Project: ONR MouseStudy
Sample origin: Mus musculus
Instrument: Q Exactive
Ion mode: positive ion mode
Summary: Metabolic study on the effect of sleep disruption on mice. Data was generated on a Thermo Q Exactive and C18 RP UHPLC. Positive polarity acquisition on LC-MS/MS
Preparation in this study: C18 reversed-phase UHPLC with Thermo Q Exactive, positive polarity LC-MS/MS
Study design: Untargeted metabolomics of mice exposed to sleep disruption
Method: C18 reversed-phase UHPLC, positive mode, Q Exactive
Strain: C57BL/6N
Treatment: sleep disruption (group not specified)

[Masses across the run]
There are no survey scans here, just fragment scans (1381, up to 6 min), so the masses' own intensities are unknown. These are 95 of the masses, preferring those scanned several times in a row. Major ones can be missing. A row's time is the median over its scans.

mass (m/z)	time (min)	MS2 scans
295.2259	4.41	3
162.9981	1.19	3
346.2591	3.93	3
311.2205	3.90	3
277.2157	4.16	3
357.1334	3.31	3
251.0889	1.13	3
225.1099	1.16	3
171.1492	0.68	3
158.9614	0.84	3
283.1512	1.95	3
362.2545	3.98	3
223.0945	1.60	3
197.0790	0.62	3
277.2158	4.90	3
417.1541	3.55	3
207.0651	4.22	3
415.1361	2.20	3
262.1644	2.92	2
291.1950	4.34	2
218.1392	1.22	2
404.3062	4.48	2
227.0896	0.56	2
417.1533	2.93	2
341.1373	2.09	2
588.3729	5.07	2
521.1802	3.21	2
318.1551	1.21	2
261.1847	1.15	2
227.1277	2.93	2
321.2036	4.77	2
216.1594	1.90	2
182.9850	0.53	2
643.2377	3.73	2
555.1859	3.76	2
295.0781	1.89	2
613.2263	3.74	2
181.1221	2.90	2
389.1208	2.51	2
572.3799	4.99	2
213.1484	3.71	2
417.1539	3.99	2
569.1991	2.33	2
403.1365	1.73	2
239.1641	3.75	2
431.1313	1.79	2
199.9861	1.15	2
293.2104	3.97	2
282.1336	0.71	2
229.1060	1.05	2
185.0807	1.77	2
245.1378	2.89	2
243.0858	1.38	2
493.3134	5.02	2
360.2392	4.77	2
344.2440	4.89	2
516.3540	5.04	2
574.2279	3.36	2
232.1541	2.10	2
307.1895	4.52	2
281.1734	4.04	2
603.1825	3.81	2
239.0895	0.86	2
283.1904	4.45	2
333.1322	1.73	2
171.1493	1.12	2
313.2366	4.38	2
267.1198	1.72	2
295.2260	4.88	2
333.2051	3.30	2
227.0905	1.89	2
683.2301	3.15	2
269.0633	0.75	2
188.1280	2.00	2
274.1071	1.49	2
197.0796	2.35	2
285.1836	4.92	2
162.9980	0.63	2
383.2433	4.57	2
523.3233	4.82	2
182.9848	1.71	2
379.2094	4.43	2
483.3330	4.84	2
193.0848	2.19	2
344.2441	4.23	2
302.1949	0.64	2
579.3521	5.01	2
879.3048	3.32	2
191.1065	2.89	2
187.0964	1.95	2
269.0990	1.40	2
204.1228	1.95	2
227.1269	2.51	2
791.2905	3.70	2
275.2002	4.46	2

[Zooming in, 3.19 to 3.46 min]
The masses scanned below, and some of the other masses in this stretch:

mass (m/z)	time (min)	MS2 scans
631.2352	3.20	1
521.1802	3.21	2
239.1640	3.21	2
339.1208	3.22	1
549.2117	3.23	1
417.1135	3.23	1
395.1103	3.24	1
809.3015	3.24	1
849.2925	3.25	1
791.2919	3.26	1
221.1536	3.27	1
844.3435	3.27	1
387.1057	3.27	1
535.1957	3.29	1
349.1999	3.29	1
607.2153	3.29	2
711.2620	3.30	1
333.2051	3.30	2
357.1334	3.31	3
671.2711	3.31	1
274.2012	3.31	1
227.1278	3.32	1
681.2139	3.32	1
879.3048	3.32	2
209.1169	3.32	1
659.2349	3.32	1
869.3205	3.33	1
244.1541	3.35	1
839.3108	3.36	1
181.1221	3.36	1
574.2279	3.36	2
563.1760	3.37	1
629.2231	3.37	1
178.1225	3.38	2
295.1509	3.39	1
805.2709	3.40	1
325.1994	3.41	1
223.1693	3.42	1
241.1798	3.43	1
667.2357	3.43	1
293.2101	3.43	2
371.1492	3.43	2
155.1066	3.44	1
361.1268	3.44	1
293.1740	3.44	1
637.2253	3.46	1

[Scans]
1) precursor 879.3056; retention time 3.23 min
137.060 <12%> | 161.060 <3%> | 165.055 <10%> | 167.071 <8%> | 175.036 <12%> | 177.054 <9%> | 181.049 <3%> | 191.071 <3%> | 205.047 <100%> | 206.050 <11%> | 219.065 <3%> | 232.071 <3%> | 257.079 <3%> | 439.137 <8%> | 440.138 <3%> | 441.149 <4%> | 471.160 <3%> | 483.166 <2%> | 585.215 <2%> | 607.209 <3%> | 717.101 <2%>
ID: Tentative composition C43H52NaO18+. Estimated probability 0.66.
Peak assignments: 137.060 C8H9O2+; 165.055 C9H9O3+; 167.071 C9H11O3+; 175.036 C8H8NaO3+; 177.054 C10H9O3+; 205.047 C9H10NaO4+

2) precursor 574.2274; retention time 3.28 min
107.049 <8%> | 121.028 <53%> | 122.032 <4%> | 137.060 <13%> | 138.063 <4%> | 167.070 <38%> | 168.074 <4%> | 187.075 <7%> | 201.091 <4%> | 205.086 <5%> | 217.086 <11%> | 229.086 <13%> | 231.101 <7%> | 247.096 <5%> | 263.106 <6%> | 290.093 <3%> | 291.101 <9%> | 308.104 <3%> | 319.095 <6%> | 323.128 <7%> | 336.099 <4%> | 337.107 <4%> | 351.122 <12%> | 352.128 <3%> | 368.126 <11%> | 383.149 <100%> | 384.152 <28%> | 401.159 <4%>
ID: Likely formula C29H32O11 ([M+NH4]+, ion C29H36NO11+). Estimated probability 0.99.
Peak assignments: 107.049 C7H7O+; 121.028 C7H5O2+; 137.060 C8H9O2+; 167.070 C9H11O3+; 187.075 C12H11O2+; 205.086 C12H13O3+; 217.086 C13H13O3+; 229.086 C14H13O3+; 231.101 C14H15O3+; 247.096 C14H15O4+; 263.106 C18H15O2+; 291.101 C19H15O3+; 319.095 C20H15O4+; 323.128 C20H19O4+; 337.107 C20H17O5+; 351.122 C21H19O5+; 368.126 C21H20O6+•; 383.149 C22H23O6+
Possible structures for C29H32O11 [M+NH4]+ (probability): 0.25 SP(8-8)S, COc1cc(C(O)C2COC(c3cc(OC)c(O)c(OC)c3)C2COC(=O)c2ccc(O)cc2)cc(OC)c1O; 0.75 something else

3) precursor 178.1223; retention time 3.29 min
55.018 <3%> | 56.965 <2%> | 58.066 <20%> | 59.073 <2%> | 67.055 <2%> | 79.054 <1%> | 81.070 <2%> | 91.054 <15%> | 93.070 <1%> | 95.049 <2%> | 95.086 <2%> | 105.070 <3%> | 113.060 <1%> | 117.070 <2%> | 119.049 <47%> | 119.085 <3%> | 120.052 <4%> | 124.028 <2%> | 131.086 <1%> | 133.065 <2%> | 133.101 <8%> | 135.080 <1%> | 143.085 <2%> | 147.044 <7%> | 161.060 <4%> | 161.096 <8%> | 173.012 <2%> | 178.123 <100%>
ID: Ion formula C11H16NO+; adduct and structure open. Estimated probability 1.00.
Peak assignments: 55.018 C3H3O+; 58.066 C3H8N+; 67.055 C5H7+; 91.054 C7H7+ loss of C4H9NO; 95.049 C6H7O+ loss of C5H9N; 105.070 C8H9+ loss of C3H7NO; 119.049 C8H7O+ loss of C3H9N; 119.085 C9H11+ loss of C2H5NO; 133.101 C10H13+ loss of CH3NO; 143.085 C11H11+ loss of H2O + NH3; 161.096 C11H13O+ loss of NH3; 178.123 precursor
Possible structures for C11H16NO [M]+ (probability): 0.16 (2-formylphenyl)methyl-trimethylazanium, C[N+](C)(C)Cc1ccccc1C=O; 0.09 trimethyl(phenacyl)azanium, C[N+](C)(C)CC(=O)c1ccccc1; 0.06 (3-formylphenyl)methyl-trimethylazanium, C[N+](C)(C)Cc1cccc(C=O)c1; 0.69 something else

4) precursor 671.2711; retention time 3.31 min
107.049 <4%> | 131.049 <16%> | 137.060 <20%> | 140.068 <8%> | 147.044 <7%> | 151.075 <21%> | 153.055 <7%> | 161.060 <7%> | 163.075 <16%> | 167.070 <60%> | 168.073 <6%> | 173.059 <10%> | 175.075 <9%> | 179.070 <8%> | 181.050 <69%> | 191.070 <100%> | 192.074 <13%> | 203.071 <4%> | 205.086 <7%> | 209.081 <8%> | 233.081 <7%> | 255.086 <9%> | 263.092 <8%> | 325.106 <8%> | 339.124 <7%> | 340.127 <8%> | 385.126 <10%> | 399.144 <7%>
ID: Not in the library, but it fragments like HDPP-syringaresinol (COc1cc(C(=O)C(CO)Oc2c(OC)cc(C3OCC4C(c5cc(OC)c(O)c(OC)c5)OCC34)cc2OC)cc(OC)c1O) offset by +28.0313 = +C2H4. Formula C35H42O13, [M+H]+. Treat the relationship as a lead only.
Peak assignments: 107.049 C7H7O+; 131.049 C9H7O+; 137.060 C8H9O2+; 151.075 C9H11O2+; 153.055 C8H9O3+; 161.060 C10H9O2+; 163.075 C10H11O2+; 167.070 C9H11O3+; 173.059 C11H9O2+; 175.075 C11H11O2+; 179.070 C10H11O3+; 181.050 C9H9O4+; 191.070 C11H11O3+; 203.071 C12H11O3+; 205.086 C12H13O3+; 209.081 C11H13O4+; 233.081 C13H13O4+; 263.092 C14H15O5+; 325.106 C19H17O5+; 385.126 C21H21O7+

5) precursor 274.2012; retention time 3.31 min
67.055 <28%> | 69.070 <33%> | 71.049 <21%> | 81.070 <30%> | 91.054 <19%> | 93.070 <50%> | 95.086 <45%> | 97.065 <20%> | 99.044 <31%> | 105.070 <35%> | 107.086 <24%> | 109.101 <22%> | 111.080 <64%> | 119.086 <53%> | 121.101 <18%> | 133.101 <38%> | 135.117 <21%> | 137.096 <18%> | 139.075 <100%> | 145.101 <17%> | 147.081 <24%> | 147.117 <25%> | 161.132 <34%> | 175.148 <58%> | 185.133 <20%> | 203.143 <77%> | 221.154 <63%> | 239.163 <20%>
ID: Likely formula C14H24O4 ([M+NH4]+, ion C14H28NO4+). Estimated probability 0.97.
Peak assignments: 67.055 C5H7+; 69.070 C5H9+; 71.049 C4H7O+; 81.070 C6H9+; 91.054 C7H7+; 93.070 C7H9+; 95.086 C7H11+; 97.065 C6H9O+; 99.044 C5H7O2+; 105.070 C8H9+; 107.086 C8H11+; 109.101 C8H13+; 111.080 C7H11O+; 119.086 C9H11+; 121.101 C9H13+; 133.101 C10H13+; 135.117 C10H15+; 137.096 C9H13O+; 139.075 C8H11O2+; 145.101 C11H13+; 147.081 C10H11O+; 147.117 C11H15+; 161.132 C12H17+; 175.148 C13H19+; 185.133 C14H17+; 203.143 C14H19O+; 221.154 C14H21O2+ loss of 2 H2O + NH3; 239.163 C14H23O3+ loss of H2O + NH3

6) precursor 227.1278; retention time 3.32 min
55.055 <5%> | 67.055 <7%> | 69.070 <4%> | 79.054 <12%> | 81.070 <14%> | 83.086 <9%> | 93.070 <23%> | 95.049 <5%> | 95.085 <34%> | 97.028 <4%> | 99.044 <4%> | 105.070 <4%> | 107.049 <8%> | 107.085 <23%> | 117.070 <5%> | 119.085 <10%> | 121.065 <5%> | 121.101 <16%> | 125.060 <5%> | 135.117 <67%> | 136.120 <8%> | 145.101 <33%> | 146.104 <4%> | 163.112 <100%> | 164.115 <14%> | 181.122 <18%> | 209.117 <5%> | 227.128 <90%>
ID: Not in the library, but it fragments like Dodecanedioic acid (O=C(O)CCCCCCCCCCC(=O)O) offset by -4.0313 = -H4. That gives C12H18O4 ([M+H]+). Treat the relationship as a lead only.
Peak assignments: 55.055 C4H7+; 67.055 C5H7+; 69.070 C5H9+; 79.054 C6H7+; 81.070 C6H9+; 83.086 C6H11+; 93.070 C7H9+; 95.049 C6H7O+; 95.085 C7H11+; 97.028 C5H5O2+; 105.070 C8H9+; 107.049 C7H7O+; 107.085 C8H11+; 117.070 C9H9+; 119.085 C9H11+; 121.065 C8H9O+; 121.101 C9H13+; 125.060 C7H9O2+; 135.117 C10H15+ loss of C2H4O4; 145.101 C11H13+; 163.112 C11H15O+ loss of CH2O2 + H2O; 181.122 C11H17O2+ loss of CH2O2; 209.117 C12H17O3+ loss of H2O; 227.128 precursor

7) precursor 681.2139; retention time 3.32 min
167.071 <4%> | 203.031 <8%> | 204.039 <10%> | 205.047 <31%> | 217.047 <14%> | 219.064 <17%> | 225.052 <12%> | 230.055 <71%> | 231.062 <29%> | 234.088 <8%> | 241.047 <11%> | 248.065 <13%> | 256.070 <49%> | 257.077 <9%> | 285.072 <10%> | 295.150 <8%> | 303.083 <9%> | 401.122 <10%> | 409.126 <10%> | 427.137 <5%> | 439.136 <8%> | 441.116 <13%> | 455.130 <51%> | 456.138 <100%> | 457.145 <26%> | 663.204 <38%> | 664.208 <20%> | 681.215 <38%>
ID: Likely formula C33H38O14 ([M+Na]+, ion C33H38NaO14+). Estimated probability 0.93.
Peak assignments: 167.071 C9H11O3+; 203.031 C9H8NaO4+; 204.039 C9H9NaO4+•; 205.047 C9H10NaO4+; 217.047 C10H10NaO4+; 225.052 C12H10NaO3+; 230.055 C11H11NaO4+•; 231.062 C11H12NaO4+; 241.047 C12H10NaO4+; 248.065 C11H13NaO5+•; 256.070 C13H13NaO4+•; 257.077 C13H14NaO4+; 285.072 C14H14NaO5+; 295.150 C14H24NaO5+; 303.083 C14H16NaO6+; 455.130 C22H24NaO9+; 456.138 C22H25NaO9+•; 457.145 C22H26NaO9+; 663.204 C33H36NaO13+ loss of H2O; 664.208 C33H37NaO13+•; 681.215 precursor

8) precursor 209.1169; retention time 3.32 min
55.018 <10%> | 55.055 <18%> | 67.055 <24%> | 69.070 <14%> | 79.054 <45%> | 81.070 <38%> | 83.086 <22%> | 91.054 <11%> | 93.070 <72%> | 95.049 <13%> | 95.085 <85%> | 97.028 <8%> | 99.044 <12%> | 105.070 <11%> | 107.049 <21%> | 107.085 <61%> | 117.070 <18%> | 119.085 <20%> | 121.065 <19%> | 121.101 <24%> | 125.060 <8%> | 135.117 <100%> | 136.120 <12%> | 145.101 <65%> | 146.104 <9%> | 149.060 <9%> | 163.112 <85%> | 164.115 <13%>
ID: Comes out with scan 6, and the two masses fit one molecule, C12H18O4, as [M+H]+ there and [M+H-H2O]+ here. That would make the ion C12H17O3+.
Peak assignments: 55.018 C3H3O+; 55.055 C4H7+; 67.055 C5H7+; 69.070 C5H9+; 79.054 C6H7+; 81.070 C6H9+; 91.054 C7H7+; 93.070 C7H9+; 95.049 C6H7O+; 95.085 C7H11+; 97.028 C5H5O2+; 105.070 C8H9+; 107.049 C7H7O+; 107.085 C8H11+; 117.070 C9H9+ loss of C3H8O3; 119.085 C9H11+ loss of C3H6O3; 121.065 C8H9O+ loss of C4H8O2; 121.101 C9H13+ loss of C3H4O3; 125.060 C7H9O2+ loss of C5H8O; 135.117 C10H15+ loss of C2H2O3; 145.101 C11H13+ loss of CH2O2 + H2O; 149.060 C9H9O2+ loss of C3H8O; 163.112 C11H15O+ loss of CH2O2

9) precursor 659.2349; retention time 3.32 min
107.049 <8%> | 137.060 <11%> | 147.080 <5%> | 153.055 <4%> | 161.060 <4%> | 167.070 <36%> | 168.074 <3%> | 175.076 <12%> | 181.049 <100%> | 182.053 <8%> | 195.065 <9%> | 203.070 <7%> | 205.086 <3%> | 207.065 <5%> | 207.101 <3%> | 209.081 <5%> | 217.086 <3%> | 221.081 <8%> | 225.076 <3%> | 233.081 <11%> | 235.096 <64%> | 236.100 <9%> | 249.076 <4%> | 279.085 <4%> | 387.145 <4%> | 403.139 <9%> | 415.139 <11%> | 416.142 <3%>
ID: Elutes with scan 7, and the two masses fit one molecule, C33H38O14, as [M+Na]+ there and [M+H]+ here. So this ion is probably C33H39O14+.
Peak assignments: 107.049 C7H7O+; 137.060 C8H9O2+; 147.080 C10H11O+; 167.070 C9H11O3+; 175.076 C11H11O2+; 181.049 C9H9O4+; 195.065 C10H11O4+; 203.070 C12H11O3+; 207.065 C11H11O4+; 209.081 C11H13O4+; 221.081 C12H13O4+; 233.081 C13H13O4+; 235.096 C13H15O4+; 387.145 C21H23O7+; 403.139 C21H23O8+; 415.139 C22H23O8+

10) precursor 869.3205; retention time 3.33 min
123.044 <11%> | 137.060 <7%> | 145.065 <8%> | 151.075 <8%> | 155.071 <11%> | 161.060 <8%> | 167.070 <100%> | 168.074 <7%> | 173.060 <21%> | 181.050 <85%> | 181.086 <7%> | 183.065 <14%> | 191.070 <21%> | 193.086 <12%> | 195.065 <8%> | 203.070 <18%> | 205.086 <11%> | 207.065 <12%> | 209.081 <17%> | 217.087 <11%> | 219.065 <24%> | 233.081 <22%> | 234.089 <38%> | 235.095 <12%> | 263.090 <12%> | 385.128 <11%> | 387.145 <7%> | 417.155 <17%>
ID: Ion formula C44H53O18+; adduct and structure open. Estimated probability 0.91.
Peak assignments: 123.044 C7H7O2+; 137.060 C8H9O2+; 145.065 C10H9O+; 151.075 C9H11O2+; 155.071 C8H11O3+; 161.060 C10H9O2+; 167.070 C9H11O3+; 173.060 C11H9O2+; 181.050 C9H9O4+; 181.086 C10H13O3+; 183.065 C9H11O4+; 191.070 C11H11O3+; 193.086 C11H13O3+; 195.065 C10H11O4+; 203.070 C12H11O3+; 205.086 C12H13O3+; 207.065 C11H11O4+; 209.081 C11H13O4+; 217.087 C13H13O3+; 219.065 C12H11O4+; 233.081 C13H13O4+; 234.089 C13H14O4+•; 235.095 C13H15O4+; 263.090 C14H15O5+; 385.128 C21H21O7+; 387.145 C21H23O7+; 417.155 C22H25O8+
Possible structures for C22H26O9 [2M+H]+ (probability): 0.15 Ciwujiatone, COc1cc(C(=O)C2COC(c3cc(OC)c(O)c(OC)c3)C2CO)cc(OC)c1O; 0.85 something else

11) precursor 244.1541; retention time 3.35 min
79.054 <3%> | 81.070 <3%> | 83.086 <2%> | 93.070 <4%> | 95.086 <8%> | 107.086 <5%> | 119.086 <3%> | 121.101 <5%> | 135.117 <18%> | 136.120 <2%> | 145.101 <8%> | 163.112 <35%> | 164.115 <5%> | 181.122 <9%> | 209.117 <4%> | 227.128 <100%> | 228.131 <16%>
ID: Comes out with scan 6, and together they fit one molecule, C12H18O4, as [M+H]+ there and [M+NH4]+ here. The ion is then C12H22NO4+.
Peak assignments: 93.070 C7H9+; 95.086 C7H11+; 107.086 C8H11+; 121.101 C9H13+; 135.117 C10H15+; 145.101 C11H13+; 163.112 C11H15O+; 181.122 C11H17O2+ loss of CH5NO2; 209.117 C12H17O3+ loss of H2O + NH3; 227.128 C12H19O4+ loss of NH3

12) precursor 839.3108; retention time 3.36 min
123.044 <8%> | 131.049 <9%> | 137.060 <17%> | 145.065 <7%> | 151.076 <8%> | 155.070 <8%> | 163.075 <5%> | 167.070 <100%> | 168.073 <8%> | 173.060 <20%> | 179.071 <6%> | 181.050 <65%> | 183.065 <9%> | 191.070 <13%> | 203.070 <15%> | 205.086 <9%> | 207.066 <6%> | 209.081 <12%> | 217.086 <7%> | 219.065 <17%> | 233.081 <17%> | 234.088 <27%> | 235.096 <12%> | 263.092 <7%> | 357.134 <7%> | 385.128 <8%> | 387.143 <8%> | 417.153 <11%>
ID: Ion formula C43H51O17+; adduct and structure open. Estimated probability 0.93.
Peak assignments: 123.044 C7H7O2+; 131.049 C9H7O+; 137.060 C8H9O2+; 145.065 C10H9O+; 151.076 C9H11O2+; 155.070 C8H11O3+; 163.075 C10H11O2+; 167.070 C9H11O3+; 173.060 C11H9O2+; 179.071 C10H11O3+; 181.050 C9H9O4+; 183.065 C9H11O4+; 191.070 C11H11O3+; 203.070 C12H11O3+; 205.086 C12H13O3+; 207.066 C11H11O4+; 209.081 C11H13O4+; 217.086 C13H13O3+; 219.065 C12H11O4+; 233.081 C13H13O4+; 234.088 C13H14O4+•; 235.096 C13H15O4+; 263.092 C14H15O5+; 357.134 C20H21O6+; 385.128 C21H21O7+; 387.143 C21H23O7+; 417.153 C22H25O8+

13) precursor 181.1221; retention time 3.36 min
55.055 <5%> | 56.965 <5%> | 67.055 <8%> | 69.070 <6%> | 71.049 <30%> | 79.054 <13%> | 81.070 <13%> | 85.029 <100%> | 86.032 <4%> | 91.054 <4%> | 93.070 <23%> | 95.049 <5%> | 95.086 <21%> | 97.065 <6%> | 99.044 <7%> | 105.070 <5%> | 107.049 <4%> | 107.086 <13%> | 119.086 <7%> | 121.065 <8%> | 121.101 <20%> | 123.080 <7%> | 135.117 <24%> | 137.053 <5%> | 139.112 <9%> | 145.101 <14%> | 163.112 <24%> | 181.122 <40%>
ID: Ion formula C11H17O2+; adduct and structure open. Estimated probability 1.00.
Peak assignments: 55.055 C4H7+; 67.055 C5H7+; 69.070 C5H9+; 71.049 C4H7O+; 79.054 C6H7+; 81.070 C6H9+; 85.029 C4H5O2+ loss of C7H12; 93.070 C7H9+ loss of C4H8O2; 95.049 C6H7O+ loss of C5H10O; 95.086 C7H11+ loss of C4H6O2; 97.065 C6H9O+ loss of C5H8O; 99.044 C5H7O2+ loss of C6H10; 105.070 C8H9+ loss of C3H8O2; 107.086 C8H11+ loss of C3H6O2; 119.086 C9H11+ loss of C2H6O2; 121.065 C8H9O+ loss of C3H8O; 121.101 C9H13+ loss of C2H4O2; 123.080 C8H11O+ loss of C3H6O; 135.117 C10H15+ loss of CH2O2; 139.112 C9H15O+ loss of C2H2O; 145.101 C11H13+ loss of 2 H2O; 163.112 C11H15O+ loss of H2O; 181.122 precursor

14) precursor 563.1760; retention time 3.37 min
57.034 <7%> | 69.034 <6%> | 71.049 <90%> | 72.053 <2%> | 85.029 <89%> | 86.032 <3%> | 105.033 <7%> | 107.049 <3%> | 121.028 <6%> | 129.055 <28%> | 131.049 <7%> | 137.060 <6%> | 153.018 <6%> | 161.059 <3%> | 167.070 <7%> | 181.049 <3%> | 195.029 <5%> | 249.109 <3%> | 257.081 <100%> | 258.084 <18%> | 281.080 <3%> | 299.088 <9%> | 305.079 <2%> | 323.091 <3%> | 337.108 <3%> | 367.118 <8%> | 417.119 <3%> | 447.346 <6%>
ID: Likely formula C27H30O13 ([M+H]+, ion C27H31O13+). Estimated probability 0.99. Likely class: Flavonoids.
Peak assignments: 57.034 C3H5O+; 69.034 C4H5O+; 71.049 C4H7O+; 85.029 C4H5O2+; 105.033 C7H5O+; 121.028 C7H5O2+; 129.055 C6H9O3+; 131.049 C9H7O+; 137.060 C8H9O2+; 153.018 C7H5O4+; 167.070 C9H11O3+; 195.029 C9H7O5+; 257.081 C15H13O4+; 367.118 C21H19O6+

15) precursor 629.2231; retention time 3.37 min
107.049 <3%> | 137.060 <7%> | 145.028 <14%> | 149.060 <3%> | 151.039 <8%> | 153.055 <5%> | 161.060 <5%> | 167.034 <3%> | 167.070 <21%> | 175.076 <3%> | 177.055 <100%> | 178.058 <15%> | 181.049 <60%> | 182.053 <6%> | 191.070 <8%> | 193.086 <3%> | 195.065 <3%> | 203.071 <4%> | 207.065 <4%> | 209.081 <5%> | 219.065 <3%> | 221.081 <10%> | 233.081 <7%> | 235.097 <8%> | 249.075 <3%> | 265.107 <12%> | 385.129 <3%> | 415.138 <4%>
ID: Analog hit: HDPP-syringaresinol | COc1cc(C(=O)C(CO)Oc2c(OC)cc(C3OCC4C(c5cc(OC)c(O)c(OC)c5)OCC34)cc2OC)cc(OC)c1O | [M+H]+ | delta -14.0157 | -CH2. Ion C32H37O13+, neutral C32H36O13. The link is tentative.
Peak assignments: 107.049 C7H7O+; 137.060 C8H9O2+; 149.060 C9H9O2+; 151.039 C8H7O3+; 153.055 C8H9O3+; 161.060 C10H9O2+; 167.034 C8H7O4+; 167.070 C9H11O3+; 175.076 C11H11O2+; 177.055 C10H9O3+; 181.049 C9H9O4+; 191.070 C11H11O3+; 193.086 C11H13O3+; 195.065 C10H11O4+; 203.071 C12H11O3+; 207.065 C11H11O4+; 209.081 C11H13O4+; 219.065 C12H11O4+; 221.081 C12H13O4+; 233.081 C13H13O4+; 235.097 C13H15O4+; 249.075 C13H13O5+; 385.129 C21H21O7+

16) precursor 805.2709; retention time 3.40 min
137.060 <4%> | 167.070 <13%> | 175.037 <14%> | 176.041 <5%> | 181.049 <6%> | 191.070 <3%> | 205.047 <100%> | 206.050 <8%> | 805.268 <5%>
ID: Likely formula C40H46O16 ([M+Na]+, ion C40H46NaO16+). Another ion of the same compound would help confirm this. Estimated probability 0.80.
Peak assignments: 167.070 C9H11O3+; 175.037 C8H8NaO3+; 181.049 C9H9O4+; 205.047 C9H10NaO4+; 805.268 precursor

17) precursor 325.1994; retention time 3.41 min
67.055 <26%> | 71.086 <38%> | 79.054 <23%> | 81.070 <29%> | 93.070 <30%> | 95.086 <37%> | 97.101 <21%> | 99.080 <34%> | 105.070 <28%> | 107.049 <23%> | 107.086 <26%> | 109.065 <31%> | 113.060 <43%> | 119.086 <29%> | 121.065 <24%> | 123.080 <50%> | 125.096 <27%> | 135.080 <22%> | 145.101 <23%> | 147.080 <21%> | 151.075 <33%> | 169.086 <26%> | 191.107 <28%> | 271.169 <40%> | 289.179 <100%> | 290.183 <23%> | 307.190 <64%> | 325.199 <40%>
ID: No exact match. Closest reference: FA 18:2;O3 ([M+H-H2O]+ 311.2217), shifted by +13.9793 (+O -H2). Ion formula C18H29O5+. Treat the relationship as a lead only.
Peak assignments: 67.055 C5H7+; 79.054 C6H7+; 81.070 C6H9+; 93.070 C7H9+; 95.086 C7H11+; 97.101 C7H13+; 105.070 C8H9+; 107.049 C7H7O+; 107.086 C8H11+; 109.065 C7H9O+; 119.086 C9H11+; 121.065 C8H9O+; 123.080 C8H11O+; 125.096 C8H13O+; 135.080 C9H11O+; 145.101 C11H13+; 147.080 C10H11O+; 151.075 C9H11O2+; 191.107 C12H15O2+; 271.169 C18H23O2+ loss of 3 H2O; 289.179 C18H25O3+ loss of 2 H2O; 307.190 C18H27O4+ loss of H2O; 325.199 precursor

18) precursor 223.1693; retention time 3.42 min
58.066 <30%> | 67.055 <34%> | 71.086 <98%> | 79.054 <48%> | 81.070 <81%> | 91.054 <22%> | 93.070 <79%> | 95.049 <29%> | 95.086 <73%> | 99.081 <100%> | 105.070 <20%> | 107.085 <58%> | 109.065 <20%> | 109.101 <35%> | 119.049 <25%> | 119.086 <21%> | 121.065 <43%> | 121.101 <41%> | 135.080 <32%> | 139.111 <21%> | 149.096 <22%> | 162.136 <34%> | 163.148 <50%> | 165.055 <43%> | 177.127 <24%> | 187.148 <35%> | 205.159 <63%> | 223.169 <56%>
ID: Ion formula C14H23O2+; adduct and structure open. Estimated probability 0.99.
Peak assignments: 67.055 C5H7+; 71.086 C5H11+; 79.054 C6H7+; 81.070 C6H9+; 91.054 C7H7+; 93.070 C7H9+; 95.049 C6H7O+; 95.086 C7H11+; 99.081 C6H11O+; 105.070 C8H9+; 107.085 C8H11+; 109.065 C7H9O+; 109.101 C8H13+; 119.049 C8H7O+; 119.086 C9H11+; 121.065 C8H9O+; 121.101 C9H13+; 135.080 C9H11O+ loss of C5H12O; 139.111 C9H15O+ loss of C5H8O; 149.096 C10H13O+ loss of C4H10O; 163.148 C12H19+ loss of C2H4O2; 177.127 C12H17O+ loss of C2H6O; 187.148 C14H19+ loss of 2 H2O; 205.159 C14H21O+ loss of H2O; 223.169 precursor

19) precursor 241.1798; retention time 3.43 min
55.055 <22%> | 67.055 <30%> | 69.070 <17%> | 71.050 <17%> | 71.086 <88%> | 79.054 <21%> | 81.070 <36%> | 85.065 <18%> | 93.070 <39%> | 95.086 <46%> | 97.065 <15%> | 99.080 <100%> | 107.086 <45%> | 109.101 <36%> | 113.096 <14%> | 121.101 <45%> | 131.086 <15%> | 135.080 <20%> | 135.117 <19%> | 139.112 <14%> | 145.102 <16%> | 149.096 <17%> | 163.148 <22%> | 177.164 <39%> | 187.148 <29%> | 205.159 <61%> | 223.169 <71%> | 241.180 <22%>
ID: A weak lead: FA 14:2;O, C14H24O3, [M+H]+. Estimated probability 0.57.
Peak assignments: 55.055 C4H7+; 67.055 C5H7+; 69.070 C5H9+; 71.050 C4H7O+; 71.086 C5H11+; 79.054 C6H7+; 81.070 C6H9+; 85.065 C5H9O+; 93.070 C7H9+; 95.086 C7H11+; 97.065 C6H9O+; 99.080 C6H11O+; 107.086 C8H11+; 109.101 C8H13+; 113.096 C7H13O+; 121.101 C9H13+; 131.086 C10H11+; 135.117 C10H15+; 139.112 C9H15O+; 145.102 C11H13+; 163.148 C12H19+ loss of C2H6O3; 177.164 C13H21+ loss of CH2O2 + H2O; 187.148 C14H19+ loss of 3 H2O; 205.159 C14H21O+ loss of 2 H2O; 223.169 C14H23O2+ loss of H2O; 241.180 precursor

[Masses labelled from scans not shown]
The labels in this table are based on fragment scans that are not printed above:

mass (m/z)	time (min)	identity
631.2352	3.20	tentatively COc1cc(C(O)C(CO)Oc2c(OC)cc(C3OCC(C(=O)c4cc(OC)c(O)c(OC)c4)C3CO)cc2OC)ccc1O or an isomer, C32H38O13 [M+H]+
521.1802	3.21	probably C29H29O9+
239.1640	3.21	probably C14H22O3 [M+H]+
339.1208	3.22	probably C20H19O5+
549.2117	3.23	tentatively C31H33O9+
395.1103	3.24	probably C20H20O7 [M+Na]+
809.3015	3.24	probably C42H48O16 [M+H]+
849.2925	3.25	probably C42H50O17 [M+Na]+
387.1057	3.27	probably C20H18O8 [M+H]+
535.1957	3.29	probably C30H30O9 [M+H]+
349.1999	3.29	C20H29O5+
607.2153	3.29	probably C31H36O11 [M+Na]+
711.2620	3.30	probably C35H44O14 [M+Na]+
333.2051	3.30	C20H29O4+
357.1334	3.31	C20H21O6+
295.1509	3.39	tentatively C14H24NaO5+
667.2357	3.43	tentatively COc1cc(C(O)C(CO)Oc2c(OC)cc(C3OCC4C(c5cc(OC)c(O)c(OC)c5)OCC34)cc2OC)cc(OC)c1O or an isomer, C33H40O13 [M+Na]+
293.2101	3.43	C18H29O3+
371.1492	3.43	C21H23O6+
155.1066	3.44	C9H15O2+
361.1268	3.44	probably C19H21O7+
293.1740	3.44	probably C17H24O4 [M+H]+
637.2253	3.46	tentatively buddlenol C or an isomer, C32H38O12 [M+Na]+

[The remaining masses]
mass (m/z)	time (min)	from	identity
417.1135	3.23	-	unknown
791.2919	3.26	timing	probably [M+H-H2O]+ of the molecule that gives 809.3015 (C42H48O16)
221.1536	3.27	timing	probably [M+H-2H2O]+ of the molecule that gives 274.2012 (C14H24O4)
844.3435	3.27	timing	probably [M+NH4]+ of the molecule that gives 849.2925 (C42H50O17)
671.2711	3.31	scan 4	probably C35H42O13 [M+H]+
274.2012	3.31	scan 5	probably C14H24O4 [M+NH4]+
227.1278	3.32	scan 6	probably C12H18O4 [M+H]+
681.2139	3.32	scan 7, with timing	probably [M+Na]+ of the molecule that gives 659.2349 (C33H38O14)
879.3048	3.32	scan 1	tentatively C43H52NaO18+
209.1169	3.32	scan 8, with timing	probably [M+H-H2O]+ of the molecule that gives 227.1278 (C12H18O4)
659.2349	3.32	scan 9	probably C33H38O14 [M+H]+
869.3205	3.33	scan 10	C44H53O18+
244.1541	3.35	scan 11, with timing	probably [M+NH4]+ of the molecule that gives 227.1278 (C12H18O4)
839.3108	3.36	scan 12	C43H51O17+
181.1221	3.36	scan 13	C11H17O2+
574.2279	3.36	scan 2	probably C29H32O11 [M+NH4]+
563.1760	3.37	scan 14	probably C27H30O13 [M+H]+
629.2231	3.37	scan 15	probably C32H36O13 [M+H]+
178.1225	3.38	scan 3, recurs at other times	C11H16NO+ (perhaps background, or a peak's tail)
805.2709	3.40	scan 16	probably C40H46O16 [M+Na]+
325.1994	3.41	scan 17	C18H29O5+
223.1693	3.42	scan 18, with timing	probably [M+H-H2O]+ of the molecule that gives 241.1798 (tentatively FA 14:2;O)
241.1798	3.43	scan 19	tentatively FA 14:2;O, C14H24O3 [M+H]+

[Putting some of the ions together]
- At 3.24 min, 2 masses probably come from one molecule, C42H48O16: 809.3015 [M+H]+ and 791.2919 [M+H-H2O]+.
- At 3.25 min, 2 masses probably come from one molecule, C42H50O17: 849.2925 [M+Na]+ and 844.3435 [M+NH4]+.
- At 3.31 min, 2 masses probably come from one molecule, C14H24O4: 274.2012 [M+NH4]+ and 221.1536 [M+H-2H2O]+.
- At 3.32 min, 3 masses probably come from one molecule, C12H18O4: 227.1278 [M+H]+, 244.1541 [M+NH4]+ and 209.1169 [M+H-H2O]+.
- At 3.32 min, 2 masses probably come from one molecule, C33H38O14: 659.2349 [M+H]+ and 681.2139 [M+Na]+.
- At 3.43 min, 2 masses probably come from one molecule, tentatively FA 14:2;O (C14H24O3): 241.1798 [M+H]+ and 223.1693 [M+H-H2O]+.